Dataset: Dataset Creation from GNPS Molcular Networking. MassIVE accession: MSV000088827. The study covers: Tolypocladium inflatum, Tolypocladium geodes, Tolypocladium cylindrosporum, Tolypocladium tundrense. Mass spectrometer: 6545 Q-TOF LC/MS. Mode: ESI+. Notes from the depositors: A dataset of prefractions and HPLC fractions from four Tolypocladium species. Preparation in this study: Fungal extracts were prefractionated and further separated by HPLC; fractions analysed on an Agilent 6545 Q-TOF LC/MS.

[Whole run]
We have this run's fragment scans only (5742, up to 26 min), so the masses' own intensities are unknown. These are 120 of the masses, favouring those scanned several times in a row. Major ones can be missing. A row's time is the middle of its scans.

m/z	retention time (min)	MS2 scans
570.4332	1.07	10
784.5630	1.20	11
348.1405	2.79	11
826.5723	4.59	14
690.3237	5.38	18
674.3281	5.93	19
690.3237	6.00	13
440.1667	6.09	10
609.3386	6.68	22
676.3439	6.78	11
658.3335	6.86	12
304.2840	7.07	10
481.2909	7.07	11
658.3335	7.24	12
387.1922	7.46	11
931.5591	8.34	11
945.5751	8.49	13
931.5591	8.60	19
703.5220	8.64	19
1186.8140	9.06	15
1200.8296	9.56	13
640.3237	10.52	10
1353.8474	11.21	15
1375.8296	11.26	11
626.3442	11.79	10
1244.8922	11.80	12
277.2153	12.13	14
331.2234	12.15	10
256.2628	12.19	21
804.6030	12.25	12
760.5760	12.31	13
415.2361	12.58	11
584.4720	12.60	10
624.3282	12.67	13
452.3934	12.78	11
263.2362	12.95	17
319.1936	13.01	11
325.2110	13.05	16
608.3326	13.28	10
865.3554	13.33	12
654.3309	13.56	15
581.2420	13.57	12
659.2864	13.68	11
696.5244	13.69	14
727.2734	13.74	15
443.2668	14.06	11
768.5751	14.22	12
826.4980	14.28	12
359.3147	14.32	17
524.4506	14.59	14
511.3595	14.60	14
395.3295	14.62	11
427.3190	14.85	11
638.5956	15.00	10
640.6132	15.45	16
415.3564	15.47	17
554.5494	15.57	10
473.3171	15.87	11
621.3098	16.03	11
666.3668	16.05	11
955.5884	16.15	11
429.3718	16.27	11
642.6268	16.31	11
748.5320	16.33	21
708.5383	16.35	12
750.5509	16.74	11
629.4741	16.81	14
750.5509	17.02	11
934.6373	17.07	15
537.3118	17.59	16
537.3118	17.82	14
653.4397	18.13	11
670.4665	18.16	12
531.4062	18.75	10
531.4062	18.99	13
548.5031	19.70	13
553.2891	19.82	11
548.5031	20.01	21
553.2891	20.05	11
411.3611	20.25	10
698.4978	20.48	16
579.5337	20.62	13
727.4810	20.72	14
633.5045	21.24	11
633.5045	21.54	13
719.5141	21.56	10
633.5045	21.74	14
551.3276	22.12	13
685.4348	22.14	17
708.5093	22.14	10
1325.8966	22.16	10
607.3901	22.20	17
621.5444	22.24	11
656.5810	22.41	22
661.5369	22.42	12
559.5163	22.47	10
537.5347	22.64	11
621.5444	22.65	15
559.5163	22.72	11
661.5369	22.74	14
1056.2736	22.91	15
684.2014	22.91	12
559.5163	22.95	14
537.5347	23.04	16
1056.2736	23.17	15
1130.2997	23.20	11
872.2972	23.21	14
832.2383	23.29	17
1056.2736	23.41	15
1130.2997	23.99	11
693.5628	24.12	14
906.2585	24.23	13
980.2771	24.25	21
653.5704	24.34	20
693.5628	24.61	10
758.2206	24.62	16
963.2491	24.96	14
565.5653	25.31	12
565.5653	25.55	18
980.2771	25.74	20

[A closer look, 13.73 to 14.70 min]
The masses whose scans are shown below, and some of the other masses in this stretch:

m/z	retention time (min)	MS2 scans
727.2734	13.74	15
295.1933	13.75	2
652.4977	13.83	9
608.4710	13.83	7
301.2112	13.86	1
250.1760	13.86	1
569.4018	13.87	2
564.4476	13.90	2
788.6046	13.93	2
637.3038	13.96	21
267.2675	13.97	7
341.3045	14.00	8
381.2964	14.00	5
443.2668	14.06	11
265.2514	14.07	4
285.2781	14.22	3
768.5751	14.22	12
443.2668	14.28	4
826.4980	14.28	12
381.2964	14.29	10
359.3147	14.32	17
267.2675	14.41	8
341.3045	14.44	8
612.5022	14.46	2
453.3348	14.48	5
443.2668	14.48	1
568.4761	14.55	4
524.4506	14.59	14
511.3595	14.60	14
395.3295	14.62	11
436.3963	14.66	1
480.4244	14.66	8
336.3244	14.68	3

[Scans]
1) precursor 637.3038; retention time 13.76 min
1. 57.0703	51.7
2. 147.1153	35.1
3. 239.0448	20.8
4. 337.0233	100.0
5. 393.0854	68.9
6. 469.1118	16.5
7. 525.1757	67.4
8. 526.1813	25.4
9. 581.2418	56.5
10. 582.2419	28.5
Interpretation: Best ion formula, uncertain: C33H51O8P2+.
Assigned peaks: 57.0703 C4H9+ | 239.0448 C4H17O7P2+ | 337.0233 C11H15O8P2+ | 393.0854 C15H23O8P2+ | 581.2418 C29H43O8P2+ (loss of C4H8)

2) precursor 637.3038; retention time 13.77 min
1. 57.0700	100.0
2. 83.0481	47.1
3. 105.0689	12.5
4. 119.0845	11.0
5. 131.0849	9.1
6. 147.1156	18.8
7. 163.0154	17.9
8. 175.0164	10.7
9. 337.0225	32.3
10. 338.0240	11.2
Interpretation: Tentatively Neomycin, NCC1OC(OC2C(CO)OC(OC3C(O)C(N)CC(N)C3OC3OC(CN)C(O)C(O)C3N)C2O)C(N)C(O)C1O or a related isomer (C23H46N6O13, [M+Na]+). This scan alone may not settle the call.
Assigned peaks: 57.0700 C4H9+ | 83.0481 C5H7O+ | 105.0689 C8H9+ | 119.0845 C9H11+ | 131.0849 C10H11+ | 147.1156 C11H15+

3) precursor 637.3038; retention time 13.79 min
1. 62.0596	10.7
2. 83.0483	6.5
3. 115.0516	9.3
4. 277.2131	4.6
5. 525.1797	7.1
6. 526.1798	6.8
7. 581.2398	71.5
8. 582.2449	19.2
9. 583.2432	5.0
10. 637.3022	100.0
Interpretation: Best ion formula, uncertain: C23H46N6NaO13+. This scan alone may not settle the call.
Assigned peaks: 62.0596 C2H8NO+ | 83.0483 C5H7O+ | 581.2398 C19H38N6NaO13+ (loss of C4H8) | 637.3022 C23H46N6NaO13+ precursor

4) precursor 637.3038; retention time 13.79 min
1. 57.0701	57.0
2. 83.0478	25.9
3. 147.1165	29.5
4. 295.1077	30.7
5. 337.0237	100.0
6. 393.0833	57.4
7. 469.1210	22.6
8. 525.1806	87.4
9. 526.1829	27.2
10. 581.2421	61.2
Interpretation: Best ion formula, uncertain: C33H51O8P2+.
Assigned peaks: 57.0701 C4H9+ | 147.1165 C11H15+ | 393.0833 C15H23O8P2+ | 525.1806 C25H35O8P2+ (loss of C8H16) | 581.2421 C29H43O8P2+ (loss of C4H8)
Candidates for C33H50O8P2 [M+H]+, with the chance of each: CC(C)(C)c1ccc(OP2(=O)OCC3(CO2)COP(=O)(Oc2ccc(C(C)(C)C)cc2C(C)(C)C)OC3)c(C(C)(C)C)c1: 43% | none of these: 57%

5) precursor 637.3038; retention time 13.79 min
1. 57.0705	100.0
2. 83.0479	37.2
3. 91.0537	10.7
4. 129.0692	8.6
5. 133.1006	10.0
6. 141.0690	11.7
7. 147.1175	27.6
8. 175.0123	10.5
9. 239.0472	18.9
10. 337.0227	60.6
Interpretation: [M+Na]+ of C23H46N6O13; probably Neomycin, NCC1OC(OC2C(CO)OC(OC3C(O)C(N)CC(N)C3OC3OC(CN)C(O)C(O)C3N)C2O)C(N)C(O)C1O or a near isomer. This scan alone may not settle the call.
Assigned peaks: 57.0705 C4H9+ | 91.0537 C7H7+ | 129.0692 C10H9+ | 133.1006 C10H13+ | 141.0690 C11H9+ | 147.1175 C11H15+
Candidates for C23H46N6O13 [M+Na]+, with the chance of each: Neomycin, NCC1OC(OC2C(CO)OC(OC3C(O)C(N)CC(N)C3OC3OC(CN)C(O)C(O)C3N)C2O)C(N)C(O)C1O: 38% | none of these: 62%

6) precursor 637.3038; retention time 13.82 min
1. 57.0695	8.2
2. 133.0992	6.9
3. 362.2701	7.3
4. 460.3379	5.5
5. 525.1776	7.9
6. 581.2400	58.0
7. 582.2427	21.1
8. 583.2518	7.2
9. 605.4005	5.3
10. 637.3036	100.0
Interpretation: Best ion formula, uncertain: C23H46N6NaO13+. This scan alone may not settle the call.
Assigned peaks: 57.0695 C4H9+ | 525.1776 C15H30N6NaO13+ (loss of C8H16) | 581.2400 C19H38N6NaO13+ (loss of C4H8) | 583.2518 C19H40N6NaO13+ (loss of C4H6) | 637.3036 C23H46N6NaO13+ precursor

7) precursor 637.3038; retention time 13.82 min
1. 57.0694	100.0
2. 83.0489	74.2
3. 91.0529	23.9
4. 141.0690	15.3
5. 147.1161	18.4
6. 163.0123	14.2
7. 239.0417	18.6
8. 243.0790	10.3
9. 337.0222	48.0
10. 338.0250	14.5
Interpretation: [M+Na]+ of C23H46N6O13; probably Neomycin, NCC1OC(OC2C(CO)OC(OC3C(O)C(N)CC(N)C3OC3OC(CN)C(O)C(O)C3N)C2O)C(N)C(O)C1O or a near isomer. This scan alone may not settle the call.
Assigned peaks: 57.0694 C4H9+ | 83.0489 C5H7O+ | 141.0690 C11H9+ | 147.1161 C11H15+
Candidates for C23H46N6O13 [M+Na]+, with the chance of each: Neomycin, NCC1OC(OC2C(CO)OC(OC3C(O)C(N)CC(N)C3OC3OC(CN)C(O)C(O)C3N)C2O)C(N)C(O)C1O: 44% | none of these: 56%

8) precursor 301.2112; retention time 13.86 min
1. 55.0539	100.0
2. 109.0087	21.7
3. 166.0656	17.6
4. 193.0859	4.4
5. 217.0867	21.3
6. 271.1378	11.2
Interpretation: Best ion formula, uncertain: C15H29N2O4+.
Assigned peaks: 55.0539 C4H7+

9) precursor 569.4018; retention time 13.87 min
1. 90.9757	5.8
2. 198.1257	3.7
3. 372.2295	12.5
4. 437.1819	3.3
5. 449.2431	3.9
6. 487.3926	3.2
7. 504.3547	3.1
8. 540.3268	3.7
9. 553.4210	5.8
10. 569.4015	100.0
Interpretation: Best ion formula, uncertain: C30H58NaO8+. Another ion of the same compound would help confirm this.

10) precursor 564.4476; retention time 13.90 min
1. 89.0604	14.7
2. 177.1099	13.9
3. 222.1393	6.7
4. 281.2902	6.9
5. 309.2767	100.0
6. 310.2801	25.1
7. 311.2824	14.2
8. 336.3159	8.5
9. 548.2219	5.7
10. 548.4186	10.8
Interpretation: Best ion formula, uncertain: C30H62NO8+.
Assigned peaks: 309.2767 C20H37O2+

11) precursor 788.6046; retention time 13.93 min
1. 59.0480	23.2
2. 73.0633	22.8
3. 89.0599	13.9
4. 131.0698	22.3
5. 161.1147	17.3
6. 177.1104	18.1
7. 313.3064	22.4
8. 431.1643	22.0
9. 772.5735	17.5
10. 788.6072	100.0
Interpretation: Best ion formula, uncertain: C40H86NO13+. This scan alone may not settle the call.

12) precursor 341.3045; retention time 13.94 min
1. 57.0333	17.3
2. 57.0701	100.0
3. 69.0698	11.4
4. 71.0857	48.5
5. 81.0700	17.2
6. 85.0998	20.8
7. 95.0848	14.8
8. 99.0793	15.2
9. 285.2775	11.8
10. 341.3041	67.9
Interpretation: Composition C21H41O3+; not identified further. Likely class: Glycerolipids.
Assigned peaks: 57.0333 C3H5O+ | 57.0701 C4H9+ | 69.0698 C5H9+ | 71.0857 C5H11+ | 81.0700 C6H9+ | 95.0848 C7H11+ | 99.0793 C6H11O+ | 285.2775 C18H37O2+ (loss of C3H4O) | 341.3041 C21H41O3+ precursor

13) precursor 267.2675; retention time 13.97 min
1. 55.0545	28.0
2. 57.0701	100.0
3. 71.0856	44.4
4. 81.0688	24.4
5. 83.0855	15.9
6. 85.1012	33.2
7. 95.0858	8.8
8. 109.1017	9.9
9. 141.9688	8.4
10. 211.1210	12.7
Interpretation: Composition C18H35O+; not identified further. Likely class: Fatty Acyls.
Assigned peaks: 55.0545 C4H7+ | 57.0701 C4H9+ | 71.0856 C5H11+ (loss of C13H24O) | 81.0688 C6H9+ (loss of C12H26O) | 83.0855 C6H11+ (loss of C12H24O) | 85.1012 C6H13+ (loss of C12H22O) | 95.0858 C7H11+ (loss of C11H24O) | 109.1017 C8H13+ (loss of C10H22O)

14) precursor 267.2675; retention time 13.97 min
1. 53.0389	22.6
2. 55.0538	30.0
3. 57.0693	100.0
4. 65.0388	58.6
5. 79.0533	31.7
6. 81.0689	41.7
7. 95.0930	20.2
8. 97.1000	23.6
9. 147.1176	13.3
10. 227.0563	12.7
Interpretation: Composition C18H35O+; not identified further.
Assigned peaks: 53.0389 C4H5+ | 55.0538 C4H7+ | 57.0693 C4H9+ | 65.0388 C5H5+ | 79.0533 C6H7+ | 81.0689 C6H9+ (loss of C12H26O)

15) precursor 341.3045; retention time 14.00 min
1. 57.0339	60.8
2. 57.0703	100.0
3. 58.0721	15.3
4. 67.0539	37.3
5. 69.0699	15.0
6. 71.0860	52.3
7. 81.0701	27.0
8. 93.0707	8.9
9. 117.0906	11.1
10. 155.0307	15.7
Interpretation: Composition C21H41O3+; not identified further.
Assigned peaks: 57.0339 C3H5O+ | 57.0703 C4H9+ | 67.0539 C5H7+ | 69.0699 C5H9+ | 71.0860 C5H11+ | 81.0701 C6H9+ | 93.0707 C7H9+ | 117.0906 C6H13O2+

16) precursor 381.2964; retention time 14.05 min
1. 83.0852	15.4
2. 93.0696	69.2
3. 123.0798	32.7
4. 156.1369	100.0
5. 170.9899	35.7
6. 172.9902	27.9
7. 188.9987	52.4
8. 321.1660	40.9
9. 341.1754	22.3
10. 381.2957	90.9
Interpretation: Composition C21H42NaO4+; not identified further. Another ion of the same compound would help confirm this. Some main peaks are unassigned, so the spectrum may be mixed.

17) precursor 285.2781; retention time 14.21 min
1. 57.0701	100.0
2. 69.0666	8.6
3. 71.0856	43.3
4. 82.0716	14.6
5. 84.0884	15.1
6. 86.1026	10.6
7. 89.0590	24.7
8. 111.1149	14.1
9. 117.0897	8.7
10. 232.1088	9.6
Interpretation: Ion C18H37O2+, likely [M+H]+ of C18H36O2; structure open. This scan alone may not settle the call.
Assigned peaks: 57.0701 C4H9+ | 71.0856 C5H11+
Candidates for C18H36O2 [M+H]+, with the chance of each: stearic acid, CCCCCCCCCCCCCCCCCC(=O)O: 41% | Hexyl laurate, CCCCCCCCCCCC(=O)OCCCCCC: 7% | ethyl hexadecanoate, CCCCCCCCCCCCCCCC(=O)OCC: 4% | none of these: 48%

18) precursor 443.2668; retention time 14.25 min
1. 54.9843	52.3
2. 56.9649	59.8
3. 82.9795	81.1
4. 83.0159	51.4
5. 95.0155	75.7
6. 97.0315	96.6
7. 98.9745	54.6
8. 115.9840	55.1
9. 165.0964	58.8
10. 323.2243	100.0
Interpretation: No confident match or formula.

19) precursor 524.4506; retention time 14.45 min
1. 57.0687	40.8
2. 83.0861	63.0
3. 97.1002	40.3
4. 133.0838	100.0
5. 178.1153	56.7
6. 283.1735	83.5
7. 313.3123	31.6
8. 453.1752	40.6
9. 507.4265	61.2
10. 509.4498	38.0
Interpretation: Best ion formula, uncertain: C28H62NO7+. Some main peaks are unassigned, so the spectrum may be mixed.

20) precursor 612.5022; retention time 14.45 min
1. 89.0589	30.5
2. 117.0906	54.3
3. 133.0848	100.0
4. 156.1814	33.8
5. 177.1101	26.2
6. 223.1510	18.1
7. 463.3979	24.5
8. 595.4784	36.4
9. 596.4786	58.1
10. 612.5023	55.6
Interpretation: Tentatively CCCCCCCCCCCCCCCCOCCOCCOCCOCCOCCOCCOCCOCCO or a related isomer (C32H66O9, [M+NH4]+). Likely class: Organooxygen compounds.
Assigned peaks: 117.0906 C6H13O2+ | 463.3979 C26H55O6+ (loss of C6H15NO3) | 595.4784 C32H67O9+ (loss of NH3) | 612.5023 C32H70NO9+ precursor

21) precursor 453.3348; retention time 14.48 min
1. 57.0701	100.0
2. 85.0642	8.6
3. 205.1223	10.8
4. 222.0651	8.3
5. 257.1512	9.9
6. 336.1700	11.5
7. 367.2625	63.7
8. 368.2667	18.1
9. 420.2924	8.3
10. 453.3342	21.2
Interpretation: Best ion formula, uncertain: C30H45O3+.
Assigned peaks: 57.0701 C4H9+ | 85.0642 C5H9O+ | 205.1223 C13H17O2+ | 367.2625 C25H35O2+ (loss of C5H10O) | 453.3342 C30H45O3+ precursor

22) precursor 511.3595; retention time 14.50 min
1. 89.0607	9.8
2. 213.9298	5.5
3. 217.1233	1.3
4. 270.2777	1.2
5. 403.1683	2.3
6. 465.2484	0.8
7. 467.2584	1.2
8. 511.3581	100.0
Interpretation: Best ion formula, uncertain: C27H52NaO7+. Another ion of the same compound would help confirm this.

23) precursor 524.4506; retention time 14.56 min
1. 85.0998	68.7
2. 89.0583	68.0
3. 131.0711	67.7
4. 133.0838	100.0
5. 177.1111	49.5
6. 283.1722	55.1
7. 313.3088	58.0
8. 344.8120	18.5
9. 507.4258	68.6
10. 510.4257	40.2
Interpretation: Best ion formula, uncertain: C28H62NO7+. This scan alone may not settle the call.

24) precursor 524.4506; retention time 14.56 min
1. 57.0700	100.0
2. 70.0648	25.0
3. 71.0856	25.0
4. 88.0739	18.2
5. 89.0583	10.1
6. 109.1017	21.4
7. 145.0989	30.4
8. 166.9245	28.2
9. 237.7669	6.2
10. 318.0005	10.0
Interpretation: Best ion formula, uncertain: C28H62NO7+. This scan alone may not settle the call.
Assigned peaks: 57.0700 C4H9+ | 71.0856 C5H11+ | 109.1017 C8H13+

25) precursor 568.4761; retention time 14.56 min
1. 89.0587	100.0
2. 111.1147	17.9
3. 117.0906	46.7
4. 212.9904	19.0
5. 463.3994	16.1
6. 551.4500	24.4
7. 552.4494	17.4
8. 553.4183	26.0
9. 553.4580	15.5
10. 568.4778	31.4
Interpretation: Tentatively CCCCCCCCCCCCOCCOCCOCCOCCOCCOCCOCCOCCCC or a related isomer (C30H62O8, [M+NH4]+). Likely class: Organooxygen compounds. This scan alone may not settle the call.
Assigned peaks: 117.0906 C6H13O2+ | 463.3994 C26H55O6+ (loss of C4H11NO2) | 551.4500 C30H63O8+ (loss of NH3) | 552.4494 C29H62NO8+ (loss of CH4) | 568.4778 C30H66NO8+ precursor

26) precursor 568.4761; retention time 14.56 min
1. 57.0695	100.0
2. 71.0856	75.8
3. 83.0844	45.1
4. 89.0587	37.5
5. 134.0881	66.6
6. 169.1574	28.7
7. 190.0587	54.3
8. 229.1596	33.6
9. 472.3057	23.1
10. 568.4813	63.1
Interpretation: Best ion formula, uncertain: C30H66NO8+. This scan alone may not settle the call.
Assigned peaks: 57.0695 C4H9+ | 71.0856 C5H11+ | 83.0844 C6H11+ | 229.1596 C16H21O+ | 568.4813 C30H66NO8+ precursor
Candidates for C30H62O8 [M+NH4]+, with the chance of each: CCCCCCCCCCCCCCCCOCCOCCOCCOCCOCCOCCOCCO: 29% | none of these: 71%

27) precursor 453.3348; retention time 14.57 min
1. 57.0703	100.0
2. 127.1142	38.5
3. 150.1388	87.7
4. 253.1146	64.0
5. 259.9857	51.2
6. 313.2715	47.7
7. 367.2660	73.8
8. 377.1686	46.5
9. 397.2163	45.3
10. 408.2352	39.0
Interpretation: Best ion formula, uncertain: C30H45O3+. This scan alone may not settle the call. Some main peaks are unassigned, so the spectrum may be mixed.

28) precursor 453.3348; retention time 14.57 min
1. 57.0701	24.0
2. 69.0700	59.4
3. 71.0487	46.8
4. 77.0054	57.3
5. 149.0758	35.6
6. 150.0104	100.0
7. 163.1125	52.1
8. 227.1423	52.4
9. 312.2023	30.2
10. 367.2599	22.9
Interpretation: Best ion formula, uncertain: C30H45O3+. This scan alone may not settle the call.
Assigned peaks: 57.0701 C4H9+ | 69.0700 C5H9+ | 71.0487 C4H7O+ | 163.1125 C11H15O+ | 227.1423 C16H19O+

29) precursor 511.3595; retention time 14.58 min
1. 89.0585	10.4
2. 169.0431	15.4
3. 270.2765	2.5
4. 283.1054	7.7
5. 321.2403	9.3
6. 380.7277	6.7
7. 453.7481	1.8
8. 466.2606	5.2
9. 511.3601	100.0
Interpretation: Best ion formula, uncertain: C27H52NaO7+. Another ion of the same compound would help confirm this.

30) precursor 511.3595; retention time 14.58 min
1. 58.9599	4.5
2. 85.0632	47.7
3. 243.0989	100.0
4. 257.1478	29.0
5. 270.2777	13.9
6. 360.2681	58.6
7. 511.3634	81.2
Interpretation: Best ion formula, uncertain: C27H52NaO7+. Another ion of the same compound would help confirm this.

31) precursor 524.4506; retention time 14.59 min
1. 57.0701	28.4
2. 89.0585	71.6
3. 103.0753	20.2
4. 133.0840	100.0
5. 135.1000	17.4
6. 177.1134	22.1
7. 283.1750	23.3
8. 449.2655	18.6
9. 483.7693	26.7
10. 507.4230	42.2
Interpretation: Best ion formula, uncertain: C28H62NO7+.

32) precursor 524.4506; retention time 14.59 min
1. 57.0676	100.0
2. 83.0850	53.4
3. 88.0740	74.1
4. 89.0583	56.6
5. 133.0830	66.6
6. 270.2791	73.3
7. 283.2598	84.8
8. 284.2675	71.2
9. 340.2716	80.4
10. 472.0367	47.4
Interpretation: Best ion formula, uncertain: C28H62NO7+. Some main peaks are unassigned, so the spectrum may be mixed.

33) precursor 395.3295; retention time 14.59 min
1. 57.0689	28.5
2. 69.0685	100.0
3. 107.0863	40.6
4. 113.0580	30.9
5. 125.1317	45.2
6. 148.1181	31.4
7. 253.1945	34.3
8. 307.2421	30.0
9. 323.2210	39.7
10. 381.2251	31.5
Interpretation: Composition C28H43O+; not identified further. This scan alone may not settle the call.

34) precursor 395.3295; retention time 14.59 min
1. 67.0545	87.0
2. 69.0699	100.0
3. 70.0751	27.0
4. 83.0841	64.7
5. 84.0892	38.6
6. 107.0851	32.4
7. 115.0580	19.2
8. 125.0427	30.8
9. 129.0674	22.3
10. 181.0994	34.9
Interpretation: Best ion formula, uncertain: C28H43O+. This scan alone may not settle the call.

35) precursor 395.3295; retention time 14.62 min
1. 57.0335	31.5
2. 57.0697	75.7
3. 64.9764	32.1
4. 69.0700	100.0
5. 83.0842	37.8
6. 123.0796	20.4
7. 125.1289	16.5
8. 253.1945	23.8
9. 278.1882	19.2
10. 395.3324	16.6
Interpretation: Best ion formula, uncertain: C28H43O+. This scan alone may not settle the call.
Assigned peaks: 57.0335 C3H5O+ | 57.0697 C4H9+ | 69.0700 C5H9+ | 123.0796 C8H11O+ | 253.1945 C19H25+ (loss of C9H18O) | 395.3324 C28H43O+ precursor

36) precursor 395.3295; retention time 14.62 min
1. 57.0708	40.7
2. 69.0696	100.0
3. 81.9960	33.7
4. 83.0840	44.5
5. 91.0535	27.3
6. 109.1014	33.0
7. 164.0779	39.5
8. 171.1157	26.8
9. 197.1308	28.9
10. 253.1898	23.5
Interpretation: Best ion formula, uncertain: C28H43O+. This scan alone may not settle the call.

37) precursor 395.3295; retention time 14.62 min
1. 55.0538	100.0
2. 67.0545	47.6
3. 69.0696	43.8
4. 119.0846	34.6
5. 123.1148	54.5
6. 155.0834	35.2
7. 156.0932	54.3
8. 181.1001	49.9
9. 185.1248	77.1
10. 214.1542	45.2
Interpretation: Best ion formula, uncertain: C28H43O+. This scan alone may not settle the call.

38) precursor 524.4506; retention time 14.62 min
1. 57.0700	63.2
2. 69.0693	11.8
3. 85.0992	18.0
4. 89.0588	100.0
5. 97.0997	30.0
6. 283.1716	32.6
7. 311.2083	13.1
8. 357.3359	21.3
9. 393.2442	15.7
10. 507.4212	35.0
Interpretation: Tentatively CCCCCCCCCCCCCCCCOCCOCCOCCOCCOCCOCCO or a related isomer (C28H58O7, [M+NH4]+).
Assigned peaks: 57.0700 C4H9+ | 69.0693 C5H9+

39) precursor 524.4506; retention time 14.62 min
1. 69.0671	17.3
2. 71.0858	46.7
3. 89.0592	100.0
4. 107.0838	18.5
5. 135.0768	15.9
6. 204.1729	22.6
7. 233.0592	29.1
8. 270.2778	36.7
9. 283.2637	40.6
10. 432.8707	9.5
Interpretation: Best ion formula, uncertain: C28H62NO7+.
Assigned peaks: 71.0858 C5H11+ | 270.2778 C17H36NO+ | 283.2637 C18H35O2+

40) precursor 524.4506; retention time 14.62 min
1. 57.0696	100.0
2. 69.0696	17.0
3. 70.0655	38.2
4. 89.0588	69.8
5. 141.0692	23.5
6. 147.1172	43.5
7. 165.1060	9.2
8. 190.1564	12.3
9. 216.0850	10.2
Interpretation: Best ion formula, uncertain: C28H62NO7+.
Assigned peaks: 57.0696 C4H9+ | 69.0696 C5H9+ | 141.0692 C11H9+ | 147.1172 C11H15+

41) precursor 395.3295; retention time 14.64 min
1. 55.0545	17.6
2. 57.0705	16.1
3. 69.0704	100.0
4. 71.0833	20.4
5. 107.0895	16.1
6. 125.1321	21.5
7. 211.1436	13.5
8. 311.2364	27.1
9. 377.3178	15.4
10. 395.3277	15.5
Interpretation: Best ion formula, uncertain: C28H43O+.
Assigned peaks: 55.0545 C4H7+ | 57.0705 C4H9+ | 69.0704 C5H9+ | 125.1321 C9H17+ | 311.2364 C22H31O+ (loss of C6H12) | 377.3178 C28H41+ (loss of H2O) | 395.3277 C28H43O+ precursor
Candidates for C28H42O [M+H]+, with the chance of each: 24-methylcholesta-5,7,14,22-tetraen-3beta-ol, CC(C)C(C)C=CC(C)C1CC=C2C3=CC=C4CC(O)CCC4(C)C3CCC21C: 19% | none of these: 81%

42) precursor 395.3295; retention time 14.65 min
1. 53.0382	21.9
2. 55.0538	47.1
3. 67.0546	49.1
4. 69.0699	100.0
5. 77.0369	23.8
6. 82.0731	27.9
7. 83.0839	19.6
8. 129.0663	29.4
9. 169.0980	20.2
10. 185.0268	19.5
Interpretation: Best ion formula, uncertain: C28H43O+.
Assigned peaks: 53.0382 C4H5+ | 55.0538 C4H7+ | 67.0546 C5H7+ | 69.0699 C5H9+

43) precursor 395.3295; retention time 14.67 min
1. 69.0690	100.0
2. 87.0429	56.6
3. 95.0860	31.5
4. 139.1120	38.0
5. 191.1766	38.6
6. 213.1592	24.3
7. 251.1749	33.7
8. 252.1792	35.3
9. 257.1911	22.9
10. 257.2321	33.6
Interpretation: Best ion formula, uncertain: C28H43O+. Some main peaks are unassigned, so the spectrum may be mixed.

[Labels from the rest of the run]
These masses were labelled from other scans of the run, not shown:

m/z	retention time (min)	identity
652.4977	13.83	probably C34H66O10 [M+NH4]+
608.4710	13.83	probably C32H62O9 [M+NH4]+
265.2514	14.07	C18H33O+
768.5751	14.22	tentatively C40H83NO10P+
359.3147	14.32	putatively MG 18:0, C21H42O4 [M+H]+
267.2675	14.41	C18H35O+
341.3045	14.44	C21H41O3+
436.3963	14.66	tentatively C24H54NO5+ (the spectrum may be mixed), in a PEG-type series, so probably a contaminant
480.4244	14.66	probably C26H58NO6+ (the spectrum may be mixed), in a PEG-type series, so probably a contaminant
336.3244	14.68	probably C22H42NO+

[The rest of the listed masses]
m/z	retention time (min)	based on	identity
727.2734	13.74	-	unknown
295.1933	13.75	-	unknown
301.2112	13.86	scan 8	tentatively C15H29N2O4+
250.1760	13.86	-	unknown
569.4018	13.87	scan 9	tentatively C30H58NaO8+
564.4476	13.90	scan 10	tentatively C30H62NO8+
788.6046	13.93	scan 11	tentatively C40H86NO13+
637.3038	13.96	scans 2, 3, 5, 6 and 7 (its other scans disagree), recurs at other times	likely Neomycin or an isomer, C23H46N6O13 [M+Na]+ (perhaps background, or a peak's tail)
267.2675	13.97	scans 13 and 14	C18H35O+
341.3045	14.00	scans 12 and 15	C21H41O3+
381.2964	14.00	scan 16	probably C21H42NaO4+ (the spectrum may be mixed)
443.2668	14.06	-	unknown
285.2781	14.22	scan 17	probably C18H36O2 [M+H]+
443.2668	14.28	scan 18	unknown
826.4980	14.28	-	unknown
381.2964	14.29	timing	probably [M+Na]+ of the molecule that gives 359.3147 (putatively MG 18:0)
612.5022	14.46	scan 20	tentatively CCCCCCCCCCCCCCCCOCCOCCOCCOCCOCCOCCOCCOCCO or an isomer, C32H66O9 [M+NH4]+, usually a lab contaminant
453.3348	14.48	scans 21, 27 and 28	tentatively C30H45O3+
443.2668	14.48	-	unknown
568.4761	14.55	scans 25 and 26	tentatively CCCCCCCCCCCCOCCOCCOCCOCCOCCOCCOCCOCCCC or an isomer, C30H62O8 [M+NH4]+, usually a lab contaminant
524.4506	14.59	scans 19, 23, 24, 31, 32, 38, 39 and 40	tentatively CCCCCCCCCCCCCCCCOCCOCCOCCOCCOCCOCCO or an isomer, C28H58O7 [M+NH4]+, usually a lab contaminant
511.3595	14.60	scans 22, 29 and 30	tentatively C27H52NaO7+
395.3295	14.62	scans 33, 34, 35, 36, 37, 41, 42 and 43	probably C28H43O+

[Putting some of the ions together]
- At 14.32 min, 2 masses probably come from one molecule, putatively MG 18:0 (C21H42O4): 359.3147 [M+H]+ and 381.2964 [M+Na]+.